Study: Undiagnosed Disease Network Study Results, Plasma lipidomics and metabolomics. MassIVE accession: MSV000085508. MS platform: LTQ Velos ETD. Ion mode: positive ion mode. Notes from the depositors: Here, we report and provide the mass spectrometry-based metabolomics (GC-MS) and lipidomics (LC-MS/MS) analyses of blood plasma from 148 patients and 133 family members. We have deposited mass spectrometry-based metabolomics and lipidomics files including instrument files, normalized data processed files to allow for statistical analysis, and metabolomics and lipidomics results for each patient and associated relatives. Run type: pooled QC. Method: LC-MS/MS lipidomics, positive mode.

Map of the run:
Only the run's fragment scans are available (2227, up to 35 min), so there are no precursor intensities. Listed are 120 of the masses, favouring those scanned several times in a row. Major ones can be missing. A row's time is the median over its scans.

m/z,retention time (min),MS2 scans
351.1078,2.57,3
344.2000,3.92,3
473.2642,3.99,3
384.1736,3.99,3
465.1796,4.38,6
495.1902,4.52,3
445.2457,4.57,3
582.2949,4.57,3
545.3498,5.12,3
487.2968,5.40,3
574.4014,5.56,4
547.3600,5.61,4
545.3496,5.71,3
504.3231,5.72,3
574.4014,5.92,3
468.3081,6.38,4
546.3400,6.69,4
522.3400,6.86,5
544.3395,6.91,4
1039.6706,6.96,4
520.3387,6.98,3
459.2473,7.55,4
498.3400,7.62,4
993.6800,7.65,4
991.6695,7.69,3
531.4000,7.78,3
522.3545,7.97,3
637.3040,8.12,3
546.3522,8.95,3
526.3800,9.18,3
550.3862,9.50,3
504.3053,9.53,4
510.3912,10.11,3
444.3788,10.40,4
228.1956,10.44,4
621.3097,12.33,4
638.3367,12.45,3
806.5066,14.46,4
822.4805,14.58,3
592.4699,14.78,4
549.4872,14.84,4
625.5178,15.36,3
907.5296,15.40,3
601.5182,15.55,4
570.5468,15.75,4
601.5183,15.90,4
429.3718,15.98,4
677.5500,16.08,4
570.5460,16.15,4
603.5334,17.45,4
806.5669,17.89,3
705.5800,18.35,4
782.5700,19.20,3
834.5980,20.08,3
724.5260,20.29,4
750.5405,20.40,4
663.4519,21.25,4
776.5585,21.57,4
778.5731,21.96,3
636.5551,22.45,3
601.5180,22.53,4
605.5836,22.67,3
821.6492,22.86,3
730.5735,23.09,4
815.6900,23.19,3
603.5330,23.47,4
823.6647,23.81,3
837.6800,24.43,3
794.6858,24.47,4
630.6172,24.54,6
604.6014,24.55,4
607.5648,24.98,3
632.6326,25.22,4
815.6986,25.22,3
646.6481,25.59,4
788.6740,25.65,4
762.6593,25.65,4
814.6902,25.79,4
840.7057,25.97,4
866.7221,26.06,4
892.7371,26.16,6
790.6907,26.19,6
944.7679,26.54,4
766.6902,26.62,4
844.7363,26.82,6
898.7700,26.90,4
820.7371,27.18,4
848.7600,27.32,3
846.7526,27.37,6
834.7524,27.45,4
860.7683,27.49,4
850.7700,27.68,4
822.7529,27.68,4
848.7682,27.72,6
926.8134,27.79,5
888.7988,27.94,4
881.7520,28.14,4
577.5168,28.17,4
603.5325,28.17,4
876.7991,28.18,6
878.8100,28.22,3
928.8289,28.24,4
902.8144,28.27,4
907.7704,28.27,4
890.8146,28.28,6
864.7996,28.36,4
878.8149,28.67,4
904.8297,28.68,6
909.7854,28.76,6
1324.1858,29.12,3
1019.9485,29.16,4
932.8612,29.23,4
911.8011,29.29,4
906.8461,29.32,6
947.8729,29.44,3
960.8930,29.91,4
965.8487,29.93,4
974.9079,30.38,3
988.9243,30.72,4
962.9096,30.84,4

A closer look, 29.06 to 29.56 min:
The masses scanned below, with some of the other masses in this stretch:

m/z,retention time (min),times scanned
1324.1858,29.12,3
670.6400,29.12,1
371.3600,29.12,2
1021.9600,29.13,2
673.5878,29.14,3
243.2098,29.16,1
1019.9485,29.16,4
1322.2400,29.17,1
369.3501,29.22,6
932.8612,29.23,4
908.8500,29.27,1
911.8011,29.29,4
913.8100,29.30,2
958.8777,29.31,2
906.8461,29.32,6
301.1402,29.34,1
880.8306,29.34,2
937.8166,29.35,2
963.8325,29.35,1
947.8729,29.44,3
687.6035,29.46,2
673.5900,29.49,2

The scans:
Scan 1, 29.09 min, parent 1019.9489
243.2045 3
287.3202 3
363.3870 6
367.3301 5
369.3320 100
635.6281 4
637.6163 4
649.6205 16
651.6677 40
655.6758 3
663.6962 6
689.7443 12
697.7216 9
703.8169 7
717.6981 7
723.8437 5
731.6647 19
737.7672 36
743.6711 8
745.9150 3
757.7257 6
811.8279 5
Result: Best ion formula, uncertain: C72H123O2+. A better scan would help confirm this. Some main peaks are unassigned, so the spectrum may be mixed.

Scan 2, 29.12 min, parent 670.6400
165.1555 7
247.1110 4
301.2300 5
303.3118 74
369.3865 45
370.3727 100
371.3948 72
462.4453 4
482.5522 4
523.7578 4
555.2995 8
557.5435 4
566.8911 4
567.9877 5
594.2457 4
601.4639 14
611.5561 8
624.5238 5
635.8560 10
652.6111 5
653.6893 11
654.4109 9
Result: Best ion formula, uncertain: C45H82NO2+. The selected precursor is its M+2 isotope peak.

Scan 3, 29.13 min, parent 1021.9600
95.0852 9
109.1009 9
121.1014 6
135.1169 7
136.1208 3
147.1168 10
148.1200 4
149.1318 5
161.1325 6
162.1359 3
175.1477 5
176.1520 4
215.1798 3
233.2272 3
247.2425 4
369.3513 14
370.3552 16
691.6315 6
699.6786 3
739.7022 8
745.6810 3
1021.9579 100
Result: Best ion formula, uncertain: C72H123O2+. The selected precursor is its M+2 isotope peak. Confidence 0.57.

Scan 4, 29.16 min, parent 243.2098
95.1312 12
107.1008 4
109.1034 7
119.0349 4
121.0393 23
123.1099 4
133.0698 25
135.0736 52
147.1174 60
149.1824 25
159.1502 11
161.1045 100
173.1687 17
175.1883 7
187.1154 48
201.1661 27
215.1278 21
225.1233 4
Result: Ion formula C18H27+; adduct and structure open. A better scan would help confirm this. Some main peaks are unassigned, so the spectrum may be mixed.

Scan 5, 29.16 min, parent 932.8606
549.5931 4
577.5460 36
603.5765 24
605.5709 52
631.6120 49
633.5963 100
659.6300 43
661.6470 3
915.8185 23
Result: Best ion formula, uncertain: C59H114NO6+.

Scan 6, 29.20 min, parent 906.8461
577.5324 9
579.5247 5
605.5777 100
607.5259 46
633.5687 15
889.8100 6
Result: Ion formula C57H112NO6+; adduct and structure open. A better scan would help confirm this.

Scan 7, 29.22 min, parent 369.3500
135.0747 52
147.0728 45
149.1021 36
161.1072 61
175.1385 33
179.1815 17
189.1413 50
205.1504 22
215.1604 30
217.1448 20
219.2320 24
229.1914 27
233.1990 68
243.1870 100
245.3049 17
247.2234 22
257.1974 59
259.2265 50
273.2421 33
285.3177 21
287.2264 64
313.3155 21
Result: Best ion formula, uncertain: C27H45+. A better scan would help confirm this. Some main peaks are unassigned, so the spectrum may be mixed.

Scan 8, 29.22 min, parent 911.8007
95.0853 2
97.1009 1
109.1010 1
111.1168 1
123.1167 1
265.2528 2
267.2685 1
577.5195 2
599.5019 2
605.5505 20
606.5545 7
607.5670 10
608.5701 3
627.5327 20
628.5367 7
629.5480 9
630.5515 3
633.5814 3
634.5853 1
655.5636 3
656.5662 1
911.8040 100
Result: C57H108NaO6+; most likely C57H108O6 as [M+Na]+. No structure assigned. Confidence 0.87. Likely class: Glycerolipids.
Annotated peaks: 911.8040: C57H108NaO6+ (precursor); 655.5636: C41H76NaO4+; 633.5814: C41H77O4+; 627.5327: C39H72NaO4+; 607.5670: C39H75O4+; 605.5505: C39H73O4+; 599.5019: C37H68NaO4+; 577.5195: C37H69O4+; 267.2685: C18H35O+; 265.2528: C18H33O+; 123.1167: C9H15+; 111.1168: C8H15+; 109.1010: C8H13+; 97.1009: C7H13+; 95.0853: C7H11+

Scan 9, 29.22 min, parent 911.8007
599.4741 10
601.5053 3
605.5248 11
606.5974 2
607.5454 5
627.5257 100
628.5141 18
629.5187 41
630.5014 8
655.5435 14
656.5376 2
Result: Ion formula C57H108NaO6+; adduct and structure open. A better scan would help confirm this. Some main peaks are unassigned, so the spectrum may be mixed.

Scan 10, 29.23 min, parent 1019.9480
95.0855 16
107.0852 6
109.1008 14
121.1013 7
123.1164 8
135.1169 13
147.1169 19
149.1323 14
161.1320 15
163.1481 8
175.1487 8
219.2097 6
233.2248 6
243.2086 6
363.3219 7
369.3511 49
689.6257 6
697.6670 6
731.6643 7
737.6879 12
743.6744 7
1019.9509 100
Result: C72H123O2+; most likely C72H122O2 as [M+H]+. No structure assigned. A better scan would help confirm this. Confidence 0.71.
Possible structures for C72H122O2 [M+H]+ (probability): CC(C)CCCC(C)C1CCC2C3CC=C4CC(CCCCCCCCC=CCCCCCCCC(=O)OC5CCC6(C)C(=CCC7C6CCC6(C)C(C(C)CCCC(C)C)CCC76)C5)CCC4(C)C3CCC12C: 25%; something else: 75%
Annotated peaks: 1019.9509: C72H123O2+ (precursor); 369.3511: C27H45+; 219.2097: C16H27+; 175.1487: C13H19+; 163.1481: C12H19+; 161.1320: C12H17+; 149.1323: C11H17+; 147.1169: C11H15+; 135.1169: C10H15+; 123.1164: C9H15+; 121.1013: C9H13+; 109.1008: C8H13+; 107.0852: C8H11+; 95.0855: C7H11+

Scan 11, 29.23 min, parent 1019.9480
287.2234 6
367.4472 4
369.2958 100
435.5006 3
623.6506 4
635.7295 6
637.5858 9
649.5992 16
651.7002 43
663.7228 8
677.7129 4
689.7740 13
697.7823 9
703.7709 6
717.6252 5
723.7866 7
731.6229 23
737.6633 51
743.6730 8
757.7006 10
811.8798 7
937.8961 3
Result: Best ion formula, uncertain: C72H123O2+. A better scan would help confirm this. Some main peaks are unassigned, so the spectrum may be mixed.

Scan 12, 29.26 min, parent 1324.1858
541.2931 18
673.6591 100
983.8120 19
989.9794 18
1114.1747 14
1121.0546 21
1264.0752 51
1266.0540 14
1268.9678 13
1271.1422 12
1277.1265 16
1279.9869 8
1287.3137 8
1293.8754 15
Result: Ion formula C90H156NaO4+; adduct and structure open. Another ion of the same compound would help confirm this.

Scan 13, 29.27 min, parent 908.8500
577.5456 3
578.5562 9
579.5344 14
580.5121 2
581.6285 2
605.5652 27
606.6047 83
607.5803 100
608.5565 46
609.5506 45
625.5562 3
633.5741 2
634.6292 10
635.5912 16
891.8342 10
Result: Best ion formula, uncertain: C57H112NO6+. The selected precursor is its M+2 isotope peak.

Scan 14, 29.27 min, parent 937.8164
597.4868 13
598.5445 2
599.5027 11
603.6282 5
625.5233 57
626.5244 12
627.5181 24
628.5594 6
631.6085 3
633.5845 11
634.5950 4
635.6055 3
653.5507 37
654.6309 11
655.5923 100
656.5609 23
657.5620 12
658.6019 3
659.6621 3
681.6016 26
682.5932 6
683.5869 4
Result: Best ion formula, uncertain: C59H110NaO6+. A better scan would help confirm this.

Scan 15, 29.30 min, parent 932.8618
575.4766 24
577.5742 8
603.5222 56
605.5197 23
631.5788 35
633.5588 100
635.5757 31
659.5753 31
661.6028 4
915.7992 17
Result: Ion formula C59H114NO6+; adduct and structure open. A better scan would help confirm this. Some main peaks are unassigned, so the spectrum may be mixed.

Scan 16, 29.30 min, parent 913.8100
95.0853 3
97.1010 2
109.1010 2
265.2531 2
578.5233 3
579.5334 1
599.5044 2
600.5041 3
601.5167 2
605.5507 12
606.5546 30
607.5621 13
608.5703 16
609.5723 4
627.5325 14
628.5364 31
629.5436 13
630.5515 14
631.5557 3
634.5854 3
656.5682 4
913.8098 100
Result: By mass alone: 109.1010 C8H13+, 95.0853 C7H11+. No formula scored well. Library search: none.

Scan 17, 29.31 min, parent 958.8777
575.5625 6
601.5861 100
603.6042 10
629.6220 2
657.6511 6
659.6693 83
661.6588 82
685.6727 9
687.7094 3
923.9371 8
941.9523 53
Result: Ion formula C61H116NO6+; adduct and structure open. A better scan would help confirm this.

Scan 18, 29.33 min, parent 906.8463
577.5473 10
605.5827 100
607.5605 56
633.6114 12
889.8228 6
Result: Elutes with scan 8, and together they fit one molecule, C57H108O6, as [M+Na]+ there and [M+NH4]+ here. That would make the ion C57H112NO6+.

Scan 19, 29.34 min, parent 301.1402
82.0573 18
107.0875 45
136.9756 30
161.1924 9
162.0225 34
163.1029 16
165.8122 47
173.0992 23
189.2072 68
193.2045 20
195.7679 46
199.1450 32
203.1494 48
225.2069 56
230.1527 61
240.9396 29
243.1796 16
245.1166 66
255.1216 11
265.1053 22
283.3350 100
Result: Best ion formula, uncertain: C16H22NaO4+. A better scan would help confirm this. Some main peaks are unassigned, so the spectrum may be mixed.

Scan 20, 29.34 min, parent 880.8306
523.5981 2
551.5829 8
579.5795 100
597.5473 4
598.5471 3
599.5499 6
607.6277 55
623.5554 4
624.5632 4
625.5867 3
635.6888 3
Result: Ion formula C55H110NO6+; adduct and structure open.

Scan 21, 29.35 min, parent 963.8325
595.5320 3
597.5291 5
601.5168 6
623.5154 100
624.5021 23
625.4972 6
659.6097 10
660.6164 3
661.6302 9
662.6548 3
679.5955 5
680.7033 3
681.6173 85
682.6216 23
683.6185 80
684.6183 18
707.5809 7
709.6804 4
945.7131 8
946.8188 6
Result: Ion formula C61H112NaO6+; adduct and structure open. A better scan would help confirm this. Confidence 0.97.
Annotated peaks: 683.6185: C42H83O6+; 661.6302: C47H81O+; 659.6097: C45H80NaO+

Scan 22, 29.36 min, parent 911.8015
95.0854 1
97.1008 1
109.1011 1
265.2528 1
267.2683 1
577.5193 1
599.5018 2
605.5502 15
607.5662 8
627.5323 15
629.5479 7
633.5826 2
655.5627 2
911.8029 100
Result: C57H108NaO6+; most likely C57H108O6 as [M+Na]+. No structure assigned. Confidence 0.85.
Annotated peaks: 911.8029: C57H108NaO6+ (precursor); 655.5627: C41H76NaO4+; 633.5826: C41H77O4+; 627.5323: C39H72NaO4+; 607.5662: C39H75O4+; 605.5502: C39H73O4+; 599.5018: C37H68NaO4+; 577.5193: C37H69O4+; 267.2683: C18H35O+; 265.2528: C18H33O+; 109.1011: C8H13+; 97.1008: C7H13+; 95.0854: C7H11+

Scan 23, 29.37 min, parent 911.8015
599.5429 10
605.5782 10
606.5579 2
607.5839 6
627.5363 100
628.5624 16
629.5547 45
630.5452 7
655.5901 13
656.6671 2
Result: Ion formula C57H108NaO6+; adduct and structure open. A better scan would help confirm this.

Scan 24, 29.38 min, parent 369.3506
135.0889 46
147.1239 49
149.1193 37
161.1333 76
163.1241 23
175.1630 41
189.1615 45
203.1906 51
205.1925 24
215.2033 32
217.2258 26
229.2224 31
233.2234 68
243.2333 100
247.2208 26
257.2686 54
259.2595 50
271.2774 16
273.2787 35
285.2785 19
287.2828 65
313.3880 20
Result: Ion formula C27H45+; adduct and structure open. A better scan would help confirm this. Some main peaks are unassigned, so the spectrum may be mixed.

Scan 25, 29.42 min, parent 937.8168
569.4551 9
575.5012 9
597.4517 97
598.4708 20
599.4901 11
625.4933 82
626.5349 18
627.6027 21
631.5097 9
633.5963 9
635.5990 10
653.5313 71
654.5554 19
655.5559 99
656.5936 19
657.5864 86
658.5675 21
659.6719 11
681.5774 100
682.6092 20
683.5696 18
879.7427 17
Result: Ion formula C59H110NaO6+; adduct and structure open. A better scan would help confirm this.

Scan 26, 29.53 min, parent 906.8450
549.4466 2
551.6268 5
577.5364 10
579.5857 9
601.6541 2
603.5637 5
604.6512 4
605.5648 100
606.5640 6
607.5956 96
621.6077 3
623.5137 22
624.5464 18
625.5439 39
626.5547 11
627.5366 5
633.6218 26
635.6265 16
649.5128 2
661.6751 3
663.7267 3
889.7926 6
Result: This mass peaks at the same time as that of scan 8, and the two masses fit one molecule, C57H108O6, as [M+Na]+ there and [M+NH4]+ here. The ion is then C57H112NO6+.

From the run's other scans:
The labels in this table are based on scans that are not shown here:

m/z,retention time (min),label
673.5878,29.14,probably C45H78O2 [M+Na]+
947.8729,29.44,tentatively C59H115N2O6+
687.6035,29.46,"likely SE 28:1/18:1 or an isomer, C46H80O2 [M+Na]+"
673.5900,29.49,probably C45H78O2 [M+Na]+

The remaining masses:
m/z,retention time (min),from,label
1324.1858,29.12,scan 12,probably C90H156NaO4+
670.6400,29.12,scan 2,perhaps an isotope peak of C45H82NO2+
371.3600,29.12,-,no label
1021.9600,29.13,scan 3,perhaps an isotope peak of C72H123O2+
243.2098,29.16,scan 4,probably C18H27+ (the spectrum may be mixed)
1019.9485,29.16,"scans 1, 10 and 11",probably C72H122O2 [M+H]+
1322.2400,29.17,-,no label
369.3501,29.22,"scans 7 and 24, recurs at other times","tentatively C27H45+ (the spectrum may be mixed) (perhaps background, or a peak's tail)"
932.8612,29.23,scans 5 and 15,tentatively C59H114NO6+
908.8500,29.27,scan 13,perhaps an isotope peak of C57H112NO6+
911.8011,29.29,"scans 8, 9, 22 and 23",probably C57H108O6 [M+Na]+
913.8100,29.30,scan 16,no label
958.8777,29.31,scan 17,probably C61H116NO6+
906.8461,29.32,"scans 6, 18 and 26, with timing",probably [M+NH4]+ of the molecule that gives 911.8011 (C57H108O6)
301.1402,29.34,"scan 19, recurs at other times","tentatively C16H22NaO4+ (the spectrum may be mixed) (perhaps background, or a peak's tail)"
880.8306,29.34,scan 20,probably C55H110NO6+
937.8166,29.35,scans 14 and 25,tentatively C59H110NaO6+
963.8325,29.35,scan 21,probably C61H112NaO6+

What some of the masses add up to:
- At 29.29 min, 2 masses probably come from one molecule, C57H108O6: 911.8011 [M+Na]+ and 906.8461 [M+NH4]+.